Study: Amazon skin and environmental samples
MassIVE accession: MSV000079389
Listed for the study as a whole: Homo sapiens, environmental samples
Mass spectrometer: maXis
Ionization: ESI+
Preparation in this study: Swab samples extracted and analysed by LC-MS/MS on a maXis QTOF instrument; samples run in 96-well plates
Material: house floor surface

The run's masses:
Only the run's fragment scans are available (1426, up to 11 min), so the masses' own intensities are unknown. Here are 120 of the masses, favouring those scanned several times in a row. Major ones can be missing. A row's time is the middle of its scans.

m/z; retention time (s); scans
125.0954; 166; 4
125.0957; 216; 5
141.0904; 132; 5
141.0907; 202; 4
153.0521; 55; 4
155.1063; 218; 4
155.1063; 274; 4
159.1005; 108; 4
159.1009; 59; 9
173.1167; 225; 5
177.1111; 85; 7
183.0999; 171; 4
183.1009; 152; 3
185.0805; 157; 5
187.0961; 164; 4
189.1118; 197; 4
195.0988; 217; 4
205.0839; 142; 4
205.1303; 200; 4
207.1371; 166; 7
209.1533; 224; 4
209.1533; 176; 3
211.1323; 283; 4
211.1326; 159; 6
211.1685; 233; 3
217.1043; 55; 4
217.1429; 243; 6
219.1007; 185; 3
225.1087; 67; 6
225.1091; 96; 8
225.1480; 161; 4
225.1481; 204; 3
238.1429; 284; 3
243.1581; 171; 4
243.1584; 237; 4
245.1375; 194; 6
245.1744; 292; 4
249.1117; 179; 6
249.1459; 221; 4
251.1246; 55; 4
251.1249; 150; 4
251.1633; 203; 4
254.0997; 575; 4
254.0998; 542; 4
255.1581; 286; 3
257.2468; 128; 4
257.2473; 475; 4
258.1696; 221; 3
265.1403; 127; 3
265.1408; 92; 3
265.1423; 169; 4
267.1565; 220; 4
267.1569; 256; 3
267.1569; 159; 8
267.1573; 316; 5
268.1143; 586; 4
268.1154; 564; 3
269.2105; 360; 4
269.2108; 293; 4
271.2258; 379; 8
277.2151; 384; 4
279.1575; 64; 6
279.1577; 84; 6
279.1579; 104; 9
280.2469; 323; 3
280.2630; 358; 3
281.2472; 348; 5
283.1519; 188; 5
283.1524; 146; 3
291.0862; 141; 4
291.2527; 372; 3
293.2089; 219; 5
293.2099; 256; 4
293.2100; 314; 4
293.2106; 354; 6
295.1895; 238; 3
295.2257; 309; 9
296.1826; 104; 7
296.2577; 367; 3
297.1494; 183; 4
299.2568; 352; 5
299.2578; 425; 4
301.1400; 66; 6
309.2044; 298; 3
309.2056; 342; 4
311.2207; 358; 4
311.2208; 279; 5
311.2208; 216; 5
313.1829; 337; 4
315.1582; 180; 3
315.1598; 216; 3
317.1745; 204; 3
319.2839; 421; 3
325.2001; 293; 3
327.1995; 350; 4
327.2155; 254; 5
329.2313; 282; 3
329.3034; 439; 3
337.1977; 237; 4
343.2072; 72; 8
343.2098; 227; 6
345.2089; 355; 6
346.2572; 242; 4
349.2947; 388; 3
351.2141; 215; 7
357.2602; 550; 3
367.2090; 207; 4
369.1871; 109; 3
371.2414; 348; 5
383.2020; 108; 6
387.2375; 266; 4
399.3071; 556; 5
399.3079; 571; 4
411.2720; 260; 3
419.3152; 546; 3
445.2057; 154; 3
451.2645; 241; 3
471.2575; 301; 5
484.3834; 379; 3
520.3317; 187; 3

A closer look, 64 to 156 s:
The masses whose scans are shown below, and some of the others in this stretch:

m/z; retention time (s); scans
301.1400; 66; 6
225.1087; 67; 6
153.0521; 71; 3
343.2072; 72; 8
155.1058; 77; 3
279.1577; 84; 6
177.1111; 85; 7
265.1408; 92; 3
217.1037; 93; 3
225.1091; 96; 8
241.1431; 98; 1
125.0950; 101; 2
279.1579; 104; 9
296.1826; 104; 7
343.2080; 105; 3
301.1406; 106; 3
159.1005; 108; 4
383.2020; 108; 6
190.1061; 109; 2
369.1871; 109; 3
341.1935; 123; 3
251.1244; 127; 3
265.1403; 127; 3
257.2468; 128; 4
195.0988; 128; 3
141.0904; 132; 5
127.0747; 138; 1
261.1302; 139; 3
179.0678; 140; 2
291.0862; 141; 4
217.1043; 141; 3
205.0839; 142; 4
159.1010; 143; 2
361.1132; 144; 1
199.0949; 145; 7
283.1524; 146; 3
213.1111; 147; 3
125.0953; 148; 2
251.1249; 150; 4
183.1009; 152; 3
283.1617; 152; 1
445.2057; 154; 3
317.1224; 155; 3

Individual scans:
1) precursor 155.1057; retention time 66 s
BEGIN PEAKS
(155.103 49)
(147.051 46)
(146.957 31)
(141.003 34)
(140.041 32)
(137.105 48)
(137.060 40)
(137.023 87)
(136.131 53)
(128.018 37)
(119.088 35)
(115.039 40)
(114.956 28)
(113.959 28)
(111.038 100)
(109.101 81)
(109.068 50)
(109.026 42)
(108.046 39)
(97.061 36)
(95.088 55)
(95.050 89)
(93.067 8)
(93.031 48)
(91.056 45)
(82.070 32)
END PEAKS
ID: Ion formula C9H15O2+; adduct and structure open. This scan alone may not settle the call. Much of the strong signal is not assigned to this ion.

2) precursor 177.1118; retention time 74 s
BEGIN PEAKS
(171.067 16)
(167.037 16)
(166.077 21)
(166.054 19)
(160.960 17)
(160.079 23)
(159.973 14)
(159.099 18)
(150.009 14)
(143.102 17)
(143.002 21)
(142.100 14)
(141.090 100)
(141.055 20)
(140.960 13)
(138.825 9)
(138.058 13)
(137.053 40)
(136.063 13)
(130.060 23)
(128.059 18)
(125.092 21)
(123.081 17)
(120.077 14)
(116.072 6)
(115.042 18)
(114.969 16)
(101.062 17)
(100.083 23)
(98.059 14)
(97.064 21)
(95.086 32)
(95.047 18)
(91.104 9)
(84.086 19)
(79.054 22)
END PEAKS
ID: Tentative composition C8H17O4+. Much of the strong signal is not assigned to this ion.

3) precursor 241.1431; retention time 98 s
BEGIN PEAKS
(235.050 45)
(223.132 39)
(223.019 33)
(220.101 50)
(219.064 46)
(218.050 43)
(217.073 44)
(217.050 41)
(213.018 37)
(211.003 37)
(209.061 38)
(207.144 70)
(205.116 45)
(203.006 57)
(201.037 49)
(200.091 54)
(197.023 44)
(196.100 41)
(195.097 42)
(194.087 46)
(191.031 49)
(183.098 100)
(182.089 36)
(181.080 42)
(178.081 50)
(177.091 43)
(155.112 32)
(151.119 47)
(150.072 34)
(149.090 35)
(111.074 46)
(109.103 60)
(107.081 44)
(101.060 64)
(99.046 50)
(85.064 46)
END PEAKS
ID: Tentative composition C13H21O4+. This scan alone may not settle the call. Much of the strong signal is not assigned to this ion.

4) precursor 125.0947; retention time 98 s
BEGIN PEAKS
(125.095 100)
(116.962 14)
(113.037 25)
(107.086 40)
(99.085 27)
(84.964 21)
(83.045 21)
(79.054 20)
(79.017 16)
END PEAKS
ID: Tentative composition C6H14NaO+. This scan alone may not settle the call.

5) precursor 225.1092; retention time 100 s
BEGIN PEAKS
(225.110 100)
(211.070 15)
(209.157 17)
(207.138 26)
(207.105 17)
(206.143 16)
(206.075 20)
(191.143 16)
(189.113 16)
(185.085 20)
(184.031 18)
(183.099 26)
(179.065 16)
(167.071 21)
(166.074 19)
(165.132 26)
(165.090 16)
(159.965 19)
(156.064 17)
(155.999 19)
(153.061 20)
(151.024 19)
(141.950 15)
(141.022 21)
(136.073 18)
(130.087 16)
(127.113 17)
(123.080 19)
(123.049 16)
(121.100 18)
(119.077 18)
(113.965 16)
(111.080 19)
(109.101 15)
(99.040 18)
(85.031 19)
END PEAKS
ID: Tentative composition C10H18NaO4+. This scan alone may not settle the call. Much of the strong signal is not assigned to this ion.

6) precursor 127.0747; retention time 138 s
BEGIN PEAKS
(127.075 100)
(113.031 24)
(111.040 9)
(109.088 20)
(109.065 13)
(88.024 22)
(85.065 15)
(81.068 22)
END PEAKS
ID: Tentative composition C7H11O2+. May be an in-source fragment.

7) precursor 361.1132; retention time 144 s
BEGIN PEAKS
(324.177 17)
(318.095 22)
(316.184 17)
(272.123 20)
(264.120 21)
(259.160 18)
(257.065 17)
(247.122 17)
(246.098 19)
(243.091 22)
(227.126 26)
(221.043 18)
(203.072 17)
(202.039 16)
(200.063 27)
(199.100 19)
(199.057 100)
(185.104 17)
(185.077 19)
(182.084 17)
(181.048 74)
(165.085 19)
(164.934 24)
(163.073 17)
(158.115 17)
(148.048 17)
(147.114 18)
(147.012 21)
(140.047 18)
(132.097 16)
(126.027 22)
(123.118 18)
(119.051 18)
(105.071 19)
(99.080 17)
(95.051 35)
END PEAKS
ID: Ion formula C15H21O10+; adduct and structure open. This scan alone may not settle the call. Much of the strong signal is not assigned to this ion.

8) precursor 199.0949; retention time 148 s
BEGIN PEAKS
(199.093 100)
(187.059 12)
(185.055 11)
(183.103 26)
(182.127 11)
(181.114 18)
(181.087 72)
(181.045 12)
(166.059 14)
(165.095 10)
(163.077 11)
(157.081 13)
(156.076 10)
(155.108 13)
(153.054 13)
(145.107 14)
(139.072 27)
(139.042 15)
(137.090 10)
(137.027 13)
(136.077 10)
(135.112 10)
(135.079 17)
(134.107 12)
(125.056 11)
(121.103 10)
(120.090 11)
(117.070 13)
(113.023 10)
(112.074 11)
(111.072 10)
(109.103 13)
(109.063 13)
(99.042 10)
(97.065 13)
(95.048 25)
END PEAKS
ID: Tentative composition C8H16NaO4+. This scan alone may not settle the call.

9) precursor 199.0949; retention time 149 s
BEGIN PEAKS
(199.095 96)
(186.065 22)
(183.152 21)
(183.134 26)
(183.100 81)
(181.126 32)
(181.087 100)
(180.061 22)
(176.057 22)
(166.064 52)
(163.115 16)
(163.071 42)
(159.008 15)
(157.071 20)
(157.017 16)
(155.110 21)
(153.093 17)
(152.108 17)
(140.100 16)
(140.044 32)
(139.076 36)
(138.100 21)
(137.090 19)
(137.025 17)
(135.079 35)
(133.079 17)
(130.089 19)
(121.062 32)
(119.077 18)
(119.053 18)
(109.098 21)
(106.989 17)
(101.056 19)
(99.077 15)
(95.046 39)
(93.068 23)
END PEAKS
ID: Tentative composition C8H16NaO4+. This scan alone may not settle the call.

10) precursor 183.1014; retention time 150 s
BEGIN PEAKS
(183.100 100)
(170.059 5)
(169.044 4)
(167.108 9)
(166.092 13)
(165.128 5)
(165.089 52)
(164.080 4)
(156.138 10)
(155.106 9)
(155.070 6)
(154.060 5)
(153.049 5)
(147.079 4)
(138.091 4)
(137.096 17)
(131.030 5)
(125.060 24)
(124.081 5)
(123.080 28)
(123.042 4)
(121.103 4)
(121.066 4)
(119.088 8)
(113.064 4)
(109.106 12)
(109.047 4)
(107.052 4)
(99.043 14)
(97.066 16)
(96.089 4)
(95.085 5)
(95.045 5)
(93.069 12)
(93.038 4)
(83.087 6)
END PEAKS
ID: Precursor loses CO to 155.106, C2H4 to 155.070, CH2O2 to 137.096, C2H4O2 to 123.080. By mass alone: 121.066 C8H9O+, 97.066 C6H9O+, 95.085 C7H11+, 93.069 C7H9+. No confident formula. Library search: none.

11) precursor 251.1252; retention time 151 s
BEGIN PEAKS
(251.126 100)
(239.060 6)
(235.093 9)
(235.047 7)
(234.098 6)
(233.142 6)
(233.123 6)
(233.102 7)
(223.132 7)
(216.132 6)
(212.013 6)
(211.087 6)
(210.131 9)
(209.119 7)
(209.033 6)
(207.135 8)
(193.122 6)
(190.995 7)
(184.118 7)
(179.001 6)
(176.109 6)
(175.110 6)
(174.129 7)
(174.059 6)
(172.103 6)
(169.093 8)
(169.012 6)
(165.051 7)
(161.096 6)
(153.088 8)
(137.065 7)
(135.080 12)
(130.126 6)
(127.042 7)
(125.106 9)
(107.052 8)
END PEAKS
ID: Tentative composition C12H20NaO4+. This scan alone may not settle the call.

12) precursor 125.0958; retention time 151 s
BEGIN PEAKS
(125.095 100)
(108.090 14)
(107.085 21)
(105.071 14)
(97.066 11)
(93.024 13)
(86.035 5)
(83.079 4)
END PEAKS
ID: Tentative composition C8H13O+. This scan alone may not settle the call.

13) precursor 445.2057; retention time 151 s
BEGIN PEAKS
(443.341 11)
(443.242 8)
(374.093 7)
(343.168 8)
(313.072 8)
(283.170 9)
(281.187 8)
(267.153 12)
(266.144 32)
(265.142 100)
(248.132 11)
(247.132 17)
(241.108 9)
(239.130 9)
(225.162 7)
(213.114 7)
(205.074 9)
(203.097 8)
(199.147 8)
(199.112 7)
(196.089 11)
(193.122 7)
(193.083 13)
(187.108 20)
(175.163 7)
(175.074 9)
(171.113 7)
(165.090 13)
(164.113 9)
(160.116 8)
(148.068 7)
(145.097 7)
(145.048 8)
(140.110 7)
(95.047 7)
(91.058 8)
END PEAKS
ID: [M+H]+ of C21H32O10; a weak lead is dihydrophaseic acid 4-O-glucoside, CC(C=CC1(O)C2(C)COC1(C)CC(OC1OC(CO)C(O)C(O)C1O)C2)=CC(=O)O or something close to it. This scan alone may not settle the call.
Assigned peaks: m/z 175.074 C11H11O2+; m/z 193.122 C12H17O2+; m/z 196.089 C14H12O+•; m/z 199.112 C14H15O+; m/z 199.147 C15H19+; m/z 241.108 C12H17O5+; m/z 247.132 C15H19O3+; m/z 265.142 C15H21O4+; m/z 283.170 C19H23O2+
Chance of each structure for C21H32O10 [M+H]+: dihydrophaseic acid 4-O-glucoside, CC(C=CC1(O)C2(C)COC1(C)CC(OC1OC(CO)C(O)C(O)C1O)C2)=CC(=O)O 0.42; other 0.58

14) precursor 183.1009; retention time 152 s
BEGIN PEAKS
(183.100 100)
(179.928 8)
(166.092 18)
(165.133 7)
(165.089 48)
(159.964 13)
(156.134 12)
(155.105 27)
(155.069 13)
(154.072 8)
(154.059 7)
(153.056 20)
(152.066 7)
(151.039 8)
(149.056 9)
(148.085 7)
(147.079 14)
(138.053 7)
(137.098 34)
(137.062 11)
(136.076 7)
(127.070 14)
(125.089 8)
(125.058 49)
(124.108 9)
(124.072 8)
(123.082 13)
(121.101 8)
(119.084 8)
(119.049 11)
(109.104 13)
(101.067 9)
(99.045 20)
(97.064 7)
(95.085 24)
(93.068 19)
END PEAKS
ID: Precursor loses CO to 155.105, C2H4 to 155.069, 2 H2O to 147.079, CH2O2 + H2O to 119.084. By mass alone: 136.076 C8H10NO+, 121.101 C9H13+, 99.045 C5H7O2+, 95.085 C7H11+. No confident formula. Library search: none.

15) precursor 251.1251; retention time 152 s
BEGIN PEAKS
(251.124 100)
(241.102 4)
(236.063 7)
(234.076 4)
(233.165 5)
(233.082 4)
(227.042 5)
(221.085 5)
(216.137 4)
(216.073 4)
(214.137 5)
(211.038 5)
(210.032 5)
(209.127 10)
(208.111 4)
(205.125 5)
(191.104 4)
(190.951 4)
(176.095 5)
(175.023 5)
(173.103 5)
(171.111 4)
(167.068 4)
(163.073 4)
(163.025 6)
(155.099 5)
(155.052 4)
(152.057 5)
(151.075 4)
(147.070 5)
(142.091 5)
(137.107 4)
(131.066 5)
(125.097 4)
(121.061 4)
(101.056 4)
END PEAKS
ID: Tentative composition C12H20NaO4+. This scan alone may not settle the call.

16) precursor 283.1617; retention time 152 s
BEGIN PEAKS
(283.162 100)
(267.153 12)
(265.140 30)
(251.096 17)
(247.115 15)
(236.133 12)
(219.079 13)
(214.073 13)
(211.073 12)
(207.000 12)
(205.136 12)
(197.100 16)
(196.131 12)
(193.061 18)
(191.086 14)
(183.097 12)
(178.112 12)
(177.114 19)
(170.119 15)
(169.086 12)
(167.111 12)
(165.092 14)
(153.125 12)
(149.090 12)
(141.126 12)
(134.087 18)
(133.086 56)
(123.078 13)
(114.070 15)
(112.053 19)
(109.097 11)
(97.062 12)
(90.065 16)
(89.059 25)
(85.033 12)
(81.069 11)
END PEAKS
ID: By mass alone: 89.059 C4H9O2+, 81.069 C6H9+. No confident formula. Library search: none.

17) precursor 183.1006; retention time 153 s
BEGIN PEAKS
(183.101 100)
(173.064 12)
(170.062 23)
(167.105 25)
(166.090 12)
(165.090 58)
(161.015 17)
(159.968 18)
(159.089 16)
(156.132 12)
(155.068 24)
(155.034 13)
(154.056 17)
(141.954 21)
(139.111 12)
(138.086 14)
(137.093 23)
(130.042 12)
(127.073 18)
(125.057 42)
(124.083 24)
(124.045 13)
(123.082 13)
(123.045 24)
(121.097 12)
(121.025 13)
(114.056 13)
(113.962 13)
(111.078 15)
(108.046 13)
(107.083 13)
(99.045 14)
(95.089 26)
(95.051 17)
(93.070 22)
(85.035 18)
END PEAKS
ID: Ion formula C10H15O3+; adduct and structure open. This scan alone may not settle the call. Much of the strong signal is not assigned to this ion.

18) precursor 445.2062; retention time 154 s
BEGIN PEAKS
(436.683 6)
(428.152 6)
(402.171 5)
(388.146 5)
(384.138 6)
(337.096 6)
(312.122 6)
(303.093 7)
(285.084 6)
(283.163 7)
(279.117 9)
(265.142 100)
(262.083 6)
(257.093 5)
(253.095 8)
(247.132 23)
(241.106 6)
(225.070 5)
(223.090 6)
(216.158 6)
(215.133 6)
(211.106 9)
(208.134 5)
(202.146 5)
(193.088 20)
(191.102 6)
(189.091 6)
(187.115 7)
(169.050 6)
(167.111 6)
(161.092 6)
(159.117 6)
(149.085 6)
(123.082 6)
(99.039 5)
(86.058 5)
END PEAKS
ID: Likely dihydrophaseic acid 4-O-glucoside, CC(C=CC1(O)C2(C)COC1(C)CC(OC1OC(CO)C(O)C(O)C1O)C2)=CC(=O)O or a close isomer (C21H32O10, [M+H]+).
Assigned peaks: m/z 123.082 C8H11O+; m/z 159.117 C12H15+; m/z 169.050 C8H9O4+; m/z 189.091 C12H13O2+; m/z 241.106 C12H17O5+; m/z 247.132 C15H19O3+; m/z 265.142 C15H21O4+

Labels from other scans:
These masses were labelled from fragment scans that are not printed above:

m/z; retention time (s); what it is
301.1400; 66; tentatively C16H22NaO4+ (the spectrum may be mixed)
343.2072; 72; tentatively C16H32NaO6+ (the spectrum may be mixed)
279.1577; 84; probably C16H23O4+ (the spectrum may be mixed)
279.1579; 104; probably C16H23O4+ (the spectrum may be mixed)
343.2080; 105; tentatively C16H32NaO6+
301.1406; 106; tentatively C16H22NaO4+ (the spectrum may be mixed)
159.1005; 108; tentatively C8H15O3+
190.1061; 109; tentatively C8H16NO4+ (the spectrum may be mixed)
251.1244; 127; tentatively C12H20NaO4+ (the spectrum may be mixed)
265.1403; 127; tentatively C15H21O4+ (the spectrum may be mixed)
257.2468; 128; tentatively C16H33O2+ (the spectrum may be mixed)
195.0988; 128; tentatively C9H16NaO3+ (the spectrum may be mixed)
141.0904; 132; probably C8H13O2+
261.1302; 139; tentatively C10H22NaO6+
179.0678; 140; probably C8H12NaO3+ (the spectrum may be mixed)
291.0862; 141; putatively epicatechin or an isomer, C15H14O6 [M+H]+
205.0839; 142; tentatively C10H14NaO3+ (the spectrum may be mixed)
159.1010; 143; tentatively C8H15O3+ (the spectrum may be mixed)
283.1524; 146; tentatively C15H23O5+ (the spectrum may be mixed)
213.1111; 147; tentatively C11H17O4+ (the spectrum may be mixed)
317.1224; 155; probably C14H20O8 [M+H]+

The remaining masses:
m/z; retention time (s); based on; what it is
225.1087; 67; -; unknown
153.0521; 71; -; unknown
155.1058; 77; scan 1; probably C9H15O2+ (the spectrum may be mixed)
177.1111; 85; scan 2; tentatively C8H17O4+ (the spectrum may be mixed)
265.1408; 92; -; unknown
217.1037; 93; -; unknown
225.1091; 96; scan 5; tentatively C10H18NaO4+ (the spectrum may be mixed)
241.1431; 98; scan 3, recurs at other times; tentatively C13H21O4+ (the spectrum may be mixed) (perhaps background, or a peak's tail)
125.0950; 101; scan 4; tentatively C6H14NaO+
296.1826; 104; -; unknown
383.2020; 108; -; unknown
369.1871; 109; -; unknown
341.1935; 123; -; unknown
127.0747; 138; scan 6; tentatively C7H11O2+
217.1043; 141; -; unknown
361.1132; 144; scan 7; probably C15H21O10+ (the spectrum may be mixed)
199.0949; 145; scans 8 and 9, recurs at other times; tentatively C8H16NaO4+ (perhaps background, or a peak's tail)
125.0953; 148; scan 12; tentatively C8H13O+
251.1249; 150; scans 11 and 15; tentatively C12H20NaO4+
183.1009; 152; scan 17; probably C10H15O3+ (the spectrum may be mixed)
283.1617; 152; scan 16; unknown
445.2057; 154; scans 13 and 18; likely dihydrophaseic acid 4-O-glucoside or an isomer, C21H32O10 [M+H]+